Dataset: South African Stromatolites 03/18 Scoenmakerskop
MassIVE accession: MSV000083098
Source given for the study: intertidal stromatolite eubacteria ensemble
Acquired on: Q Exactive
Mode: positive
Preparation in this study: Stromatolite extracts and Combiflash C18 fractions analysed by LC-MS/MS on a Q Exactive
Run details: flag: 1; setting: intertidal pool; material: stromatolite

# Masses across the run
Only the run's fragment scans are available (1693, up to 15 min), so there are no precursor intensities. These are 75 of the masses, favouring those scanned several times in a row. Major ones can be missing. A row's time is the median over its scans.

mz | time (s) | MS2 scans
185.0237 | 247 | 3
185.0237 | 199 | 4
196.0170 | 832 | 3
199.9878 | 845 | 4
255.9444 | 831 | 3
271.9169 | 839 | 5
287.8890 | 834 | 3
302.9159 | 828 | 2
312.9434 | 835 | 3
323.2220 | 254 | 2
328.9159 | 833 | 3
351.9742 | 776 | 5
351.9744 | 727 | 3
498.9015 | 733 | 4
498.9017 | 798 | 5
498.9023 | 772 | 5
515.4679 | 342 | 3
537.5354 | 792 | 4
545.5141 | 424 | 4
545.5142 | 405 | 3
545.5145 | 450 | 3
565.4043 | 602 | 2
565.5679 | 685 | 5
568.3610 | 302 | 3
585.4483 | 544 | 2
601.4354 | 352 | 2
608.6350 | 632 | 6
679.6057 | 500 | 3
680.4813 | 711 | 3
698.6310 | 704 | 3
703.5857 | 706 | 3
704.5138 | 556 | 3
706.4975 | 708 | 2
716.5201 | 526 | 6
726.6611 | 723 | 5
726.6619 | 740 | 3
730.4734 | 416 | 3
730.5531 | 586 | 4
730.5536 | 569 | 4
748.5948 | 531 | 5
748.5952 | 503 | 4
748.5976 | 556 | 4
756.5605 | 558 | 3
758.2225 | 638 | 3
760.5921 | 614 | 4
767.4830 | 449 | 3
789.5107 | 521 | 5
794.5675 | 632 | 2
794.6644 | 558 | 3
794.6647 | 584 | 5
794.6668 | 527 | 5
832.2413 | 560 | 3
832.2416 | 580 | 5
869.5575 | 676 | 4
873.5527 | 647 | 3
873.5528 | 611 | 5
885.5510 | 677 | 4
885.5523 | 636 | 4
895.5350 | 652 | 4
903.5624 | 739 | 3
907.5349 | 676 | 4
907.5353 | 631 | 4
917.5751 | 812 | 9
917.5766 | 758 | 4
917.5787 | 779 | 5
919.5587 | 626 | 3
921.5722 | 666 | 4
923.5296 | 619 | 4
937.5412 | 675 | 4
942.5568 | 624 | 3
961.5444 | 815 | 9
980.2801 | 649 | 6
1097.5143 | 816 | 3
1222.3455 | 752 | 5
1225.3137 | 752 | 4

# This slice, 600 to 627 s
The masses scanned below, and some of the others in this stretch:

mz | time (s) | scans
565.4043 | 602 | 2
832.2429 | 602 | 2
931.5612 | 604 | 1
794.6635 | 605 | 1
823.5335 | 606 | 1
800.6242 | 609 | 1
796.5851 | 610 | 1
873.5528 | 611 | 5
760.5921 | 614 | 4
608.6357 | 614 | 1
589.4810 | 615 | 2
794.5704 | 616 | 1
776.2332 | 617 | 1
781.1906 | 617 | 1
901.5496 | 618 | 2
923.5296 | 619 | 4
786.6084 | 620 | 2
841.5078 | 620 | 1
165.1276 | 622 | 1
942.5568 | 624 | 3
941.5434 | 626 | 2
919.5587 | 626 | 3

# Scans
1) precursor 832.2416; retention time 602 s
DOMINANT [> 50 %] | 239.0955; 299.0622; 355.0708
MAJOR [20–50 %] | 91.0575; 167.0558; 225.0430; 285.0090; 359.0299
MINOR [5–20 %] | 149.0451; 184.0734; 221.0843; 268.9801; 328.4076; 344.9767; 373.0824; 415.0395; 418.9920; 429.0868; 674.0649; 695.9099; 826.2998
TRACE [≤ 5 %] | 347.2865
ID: Reads as siloxane background ion. Confidence 0.95.

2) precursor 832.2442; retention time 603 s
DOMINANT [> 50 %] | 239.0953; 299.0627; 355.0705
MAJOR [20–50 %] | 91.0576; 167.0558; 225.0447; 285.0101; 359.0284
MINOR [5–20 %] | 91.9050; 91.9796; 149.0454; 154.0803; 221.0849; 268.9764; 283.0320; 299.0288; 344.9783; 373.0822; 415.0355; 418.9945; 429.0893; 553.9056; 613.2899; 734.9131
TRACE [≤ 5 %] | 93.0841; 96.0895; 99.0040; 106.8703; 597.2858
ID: Reads as siloxane background ion. Confidence 0.95.

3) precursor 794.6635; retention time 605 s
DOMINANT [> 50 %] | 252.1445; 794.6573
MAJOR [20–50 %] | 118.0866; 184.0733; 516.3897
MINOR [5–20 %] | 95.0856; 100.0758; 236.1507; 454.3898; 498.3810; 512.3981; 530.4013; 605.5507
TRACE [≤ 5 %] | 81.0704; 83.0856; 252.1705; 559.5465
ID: Fragments with one fitting formula: 118.0866 C5H12NO2+, 100.0758 C5H10NO+, 95.0856 C7H11+.

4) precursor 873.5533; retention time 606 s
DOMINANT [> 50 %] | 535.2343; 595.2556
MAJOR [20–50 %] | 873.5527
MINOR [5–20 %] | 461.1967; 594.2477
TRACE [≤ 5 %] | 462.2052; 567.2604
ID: C54H73N4O6+; most likely C54H72N4O6 as [M+H]+. No structure assigned. Confidence 0.83. Likely class: Tetrapyrroles and derivatives.
Fragment ions: 873.5527: C54H73N4O6+ precursor; 595.2556: C34H35N4O6+; 594.2477: C34H34N4O6+•; 567.2604: C33H35N4O5+; 535.2343: C32H31N4O4+

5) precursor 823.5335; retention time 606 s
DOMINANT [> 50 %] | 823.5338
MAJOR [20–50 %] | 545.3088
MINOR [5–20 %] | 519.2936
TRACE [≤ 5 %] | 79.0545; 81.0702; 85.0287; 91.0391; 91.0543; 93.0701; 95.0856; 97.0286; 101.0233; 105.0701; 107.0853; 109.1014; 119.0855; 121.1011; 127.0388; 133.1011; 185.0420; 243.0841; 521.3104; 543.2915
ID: Best ion formula, uncertain: C47H76NaO10+. Confidence 0.67.
Fragment ions: 823.5338: C47H76NaO10+ precursor; 545.3088: C29H46NaO8+; 543.2915: C29H44NaO8+; 243.0841: C9H16NaO6+; 185.0420: C6H10NaO5+; 133.1011: C10H13+; 127.0388: C6H7O3+; 121.1011: C9H13+; 119.0855: C9H11+; 109.1014: C8H13+; 107.0853: C8H11+; 105.0701: C8H9+; 101.0233: C4H5O3+; 97.0286: C5H5O2+; 95.0856: C7H11+; 93.0701: C7H9+; 91.0543: C7H7+; 91.0391: C3H7O3+; 85.0287: C4H5O2+; 81.0702: C6H9+; 79.0545: C6H7+

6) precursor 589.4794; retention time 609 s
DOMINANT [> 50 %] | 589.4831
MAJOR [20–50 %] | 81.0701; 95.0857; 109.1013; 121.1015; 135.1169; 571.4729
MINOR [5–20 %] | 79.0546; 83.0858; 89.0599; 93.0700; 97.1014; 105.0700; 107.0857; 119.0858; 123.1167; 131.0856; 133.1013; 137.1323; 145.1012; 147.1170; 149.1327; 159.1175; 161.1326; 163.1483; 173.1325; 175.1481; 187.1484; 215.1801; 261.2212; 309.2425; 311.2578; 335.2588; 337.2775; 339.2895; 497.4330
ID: C37H65O5+; most likely C37H64O5 as [M+H]+. No structure assigned. Confidence 0.95. Likely class: Glycerolipids.
Fragment ions: 589.4831: C37H65O5+ precursor; 571.4729: C37H63O4+; 339.2895: C21H39O3+; 335.2588: C21H35O3+; 311.2578: C19H35O3+; 309.2425: C19H33O3+; 261.2212: C18H29O+; 215.1801: C16H23+; 187.1484: C14H19+; 175.1481: C13H19+; 173.1325: C13H17+; 163.1483: C12H19+; 161.1326: C12H17+; 159.1175: C12H15+; 149.1327: C11H17+; 147.1170: C11H15+; 145.1012: C11H13+; 137.1323: C10H17+; 135.1169: C10H15+; 133.1013: C10H13+; 131.0856: C10H11+; 123.1167: C9H15+; 121.1015: C9H13+; 119.0858: C9H11+; 109.1013: C8H13+; 107.0857: C8H11+; 105.0700: C8H9+; 97.1014: C7H13+; 95.0857: C7H11+; 93.0700: C7H9+; 83.0858: C6H11+; 81.0701: C6H9+; 79.0546: C6H7+

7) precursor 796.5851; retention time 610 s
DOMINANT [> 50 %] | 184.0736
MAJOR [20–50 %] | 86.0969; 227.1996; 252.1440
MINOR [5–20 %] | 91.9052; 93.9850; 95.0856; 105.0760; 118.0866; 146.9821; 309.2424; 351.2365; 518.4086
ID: Best ion formula, uncertain: C45H83NO8P+.
Fragment ions: 309.2424: C19H33O3+; 184.0736: C5H15NO4P+; 118.0866: C5H12NO2+; 95.0856: C7H11+; 86.0969: C5H12N+

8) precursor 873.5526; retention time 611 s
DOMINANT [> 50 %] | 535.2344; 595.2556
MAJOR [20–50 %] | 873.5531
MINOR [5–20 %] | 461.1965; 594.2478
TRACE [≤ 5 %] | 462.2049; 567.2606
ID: C54H73N4O6+; most likely C54H72N4O6 as [M+H]+. No structure assigned. Confidence 0.83. Likely class: Tetrapyrroles and derivatives.
Fragment ions: 873.5531: C54H73N4O6+ precursor; 595.2556: C34H35N4O6+; 594.2478: C34H34N4O6+•; 567.2606: C33H35N4O5+; 535.2344: C32H31N4O4+

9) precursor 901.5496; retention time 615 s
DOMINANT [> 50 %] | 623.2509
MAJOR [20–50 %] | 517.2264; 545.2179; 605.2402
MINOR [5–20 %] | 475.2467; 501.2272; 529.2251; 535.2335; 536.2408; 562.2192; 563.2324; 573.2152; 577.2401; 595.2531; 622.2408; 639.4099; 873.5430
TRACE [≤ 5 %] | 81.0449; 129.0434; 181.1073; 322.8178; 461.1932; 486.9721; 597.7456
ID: Best ion formula, uncertain: C55H73N4O7+. Confidence 0.64.
Fragment ions: 639.4099: C36H55N4O6+; 623.2509: C35H35N4O7+; 605.2402: C35H33N4O6+; 595.2531: C34H35N4O6+; 573.2152: C34H29N4O5+; 563.2324: C33H31N4O5+; 545.2179: C33H29N4O4+; 536.2408: C29H34N3O7+; 535.2335: C32H31N4O4+; 181.1073: C7H17O5+; 81.0449: C4H5N2+
Candidates for C55H72N4O7 [M+H]+, with the chance of each: C=Cc1c(C)c2cc3nc(c4c5[nH]c(cc6nc(cc1[nH]2)C(C=O)=C6CC)c(C)c5C(=O)C4(O)C(=O)OC)C(CCC(=O)OCC=C(C)CCCC(C)CCCC(C)CCCC(C)C)C3C 25%; none of these 75%

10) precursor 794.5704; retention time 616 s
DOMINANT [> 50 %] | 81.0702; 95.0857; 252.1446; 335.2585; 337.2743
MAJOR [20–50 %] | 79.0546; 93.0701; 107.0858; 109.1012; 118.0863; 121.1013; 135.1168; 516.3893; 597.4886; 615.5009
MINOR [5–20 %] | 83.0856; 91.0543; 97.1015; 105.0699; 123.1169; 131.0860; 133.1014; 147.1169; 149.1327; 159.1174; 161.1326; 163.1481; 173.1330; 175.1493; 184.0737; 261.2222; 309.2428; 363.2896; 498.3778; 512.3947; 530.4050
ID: Best ion formula, uncertain: C45H81NO8P+. Confidence 0.86.
Fragment ions: 615.5009: C39H67O5+; 363.2896: C23H39O3+; 337.2743: C21H37O3+; 335.2585: C21H35O3+; 309.2428: C19H33O3+; 261.2222: C18H29O+; 184.0737: C5H15NO4P+; 175.1493: C13H19+; 173.1330: C13H17+; 163.1481: C12H19+; 161.1326: C12H17+; 159.1174: C12H15+; 149.1327: C11H17+; 147.1169: C11H15+; 135.1168: C10H15+; 133.1014: C10H13+; 131.0860: C10H11+; 123.1169: C9H15+; 121.1013: C9H13+; 118.0863: C5H12NO2+; 109.1012: C8H13+; 107.0858: C8H11+; 105.0699: C8H9+; 97.1015: C7H13+; 95.0857: C7H11+; 93.0701: C7H9+; 91.0543: C7H7+; 83.0856: C6H11+; 81.0702: C6H9+; 79.0546: C6H7+

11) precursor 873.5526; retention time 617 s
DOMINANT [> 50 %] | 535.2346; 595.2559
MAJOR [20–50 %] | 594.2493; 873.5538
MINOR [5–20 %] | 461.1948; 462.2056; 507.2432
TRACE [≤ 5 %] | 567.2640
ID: C54H73N4O6+; most likely C54H72N4O6 as [M+H]+. No structure assigned. Confidence 0.83. Likely class: Tetrapyrroles and derivatives.
Fragment ions: 873.5538: C54H73N4O6+ precursor; 595.2559: C34H35N4O6+; 594.2493: C34H34N4O6+•; 535.2346: C32H31N4O4+

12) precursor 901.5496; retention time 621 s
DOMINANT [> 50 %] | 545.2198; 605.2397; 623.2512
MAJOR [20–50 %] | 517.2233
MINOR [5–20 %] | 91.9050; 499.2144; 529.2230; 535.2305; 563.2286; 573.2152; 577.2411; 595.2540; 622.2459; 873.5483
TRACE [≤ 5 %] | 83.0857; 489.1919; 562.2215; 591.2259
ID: Best ion formula, uncertain: C55H73N4O7+. Confidence 0.64.
Fragment ions: 623.2512: C35H35N4O7+; 605.2397: C35H33N4O6+; 595.2540: C34H35N4O6+; 591.2259: C34H31N4O6+; 573.2152: C34H29N4O5+; 563.2286: C33H31N4O5+; 562.2215: C35H32NO6+; 545.2198: C33H29N4O4+; 83.0857: C6H11+
Candidates for C55H72N4O7 [M+H]+, with the chance of each: C=Cc1c(C)c2cc3nc(c4c5[nH]c(cc6nc(cc1[nH]2)C(C=O)=C6CC)c(C)c5C(=O)C4(O)C(=O)OC)C(CCC(=O)OCC=C(C)CCCC(C)CCCC(C)CCCC(C)C)C3C 25%; none of these 75%

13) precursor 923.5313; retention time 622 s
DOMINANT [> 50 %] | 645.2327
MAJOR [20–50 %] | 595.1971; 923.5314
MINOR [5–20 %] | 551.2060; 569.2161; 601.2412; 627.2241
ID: C55H72N4NaO7+; most likely C55H72N4O7 as [M+Na]+. No structure assigned. Another ion of the same compound would help confirm this. Confidence 0.75.
Fragment ions: 923.5314: C55H72N4NaO7+ precursor; 627.2241: C35H32N4NaO6+; 601.2412: C34H34N4NaO5+; 595.1971: C34H28N4NaO5+; 569.2161: C33H30N4NaO4+

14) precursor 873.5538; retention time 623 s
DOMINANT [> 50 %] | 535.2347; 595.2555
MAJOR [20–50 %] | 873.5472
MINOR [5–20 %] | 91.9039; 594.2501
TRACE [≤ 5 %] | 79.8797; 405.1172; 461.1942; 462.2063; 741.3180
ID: C54H73N4O6+; most likely C54H72N4O6 as [M+H]+. No structure assigned. Confidence 0.82.
Fragment ions: 873.5472: C54H73N4O6+ precursor; 595.2555: C34H35N4O6+; 594.2501: C34H34N4O6+•; 535.2347: C32H31N4O4+; 462.2063: C31H28NO3+

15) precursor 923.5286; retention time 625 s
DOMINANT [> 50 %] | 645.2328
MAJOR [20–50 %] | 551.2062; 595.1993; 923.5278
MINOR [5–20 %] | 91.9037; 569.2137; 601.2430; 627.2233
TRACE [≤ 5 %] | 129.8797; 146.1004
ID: Best ion formula, uncertain: C55H72N4NaO7+. Another ion of the same compound would help confirm this. Confidence 0.68.
Fragment ions: 923.5278: C55H72N4NaO7+ precursor; 627.2233: C35H32N4NaO6+; 595.1993: C36H30NNaO6+•

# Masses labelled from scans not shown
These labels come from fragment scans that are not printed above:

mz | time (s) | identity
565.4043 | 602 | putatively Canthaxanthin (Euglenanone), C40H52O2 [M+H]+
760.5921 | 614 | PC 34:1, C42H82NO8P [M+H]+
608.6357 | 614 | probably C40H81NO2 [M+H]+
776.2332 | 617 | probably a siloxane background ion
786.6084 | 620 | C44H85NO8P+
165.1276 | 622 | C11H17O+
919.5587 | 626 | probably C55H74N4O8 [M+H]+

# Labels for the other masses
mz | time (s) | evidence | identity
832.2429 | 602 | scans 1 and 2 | probably a siloxane background ion
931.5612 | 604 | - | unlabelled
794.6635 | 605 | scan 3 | unlabelled
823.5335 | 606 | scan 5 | tentatively C47H76NaO10+
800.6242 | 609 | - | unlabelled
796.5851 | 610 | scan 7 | tentatively C45H83NO8P+
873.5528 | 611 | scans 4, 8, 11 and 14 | probably C54H72N4O6 [M+H]+
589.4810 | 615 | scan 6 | probably C37H64O5 [M+H]+
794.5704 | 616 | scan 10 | tentatively C45H81NO8P+
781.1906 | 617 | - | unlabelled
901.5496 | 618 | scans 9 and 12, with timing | probably [M+H]+ of the molecule that gives 923.5296 (C55H72N4O7)
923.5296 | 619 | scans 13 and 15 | probably C55H72N4O7 [M+Na]+
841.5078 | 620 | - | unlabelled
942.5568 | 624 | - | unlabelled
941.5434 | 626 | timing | probably [M+Na]+ of the molecule that gives 919.5587 (C55H74N4O8)

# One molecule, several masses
- At 619 s, 2 masses probably come from one molecule, C55H72N4O7: 923.5296 [M+Na]+ and 901.5496 [M+H]+.
- At 626 s, 2 masses probably come from one molecule, C55H74N4O8: 919.5587 [M+H]+ and 941.5434 [M+Na]+.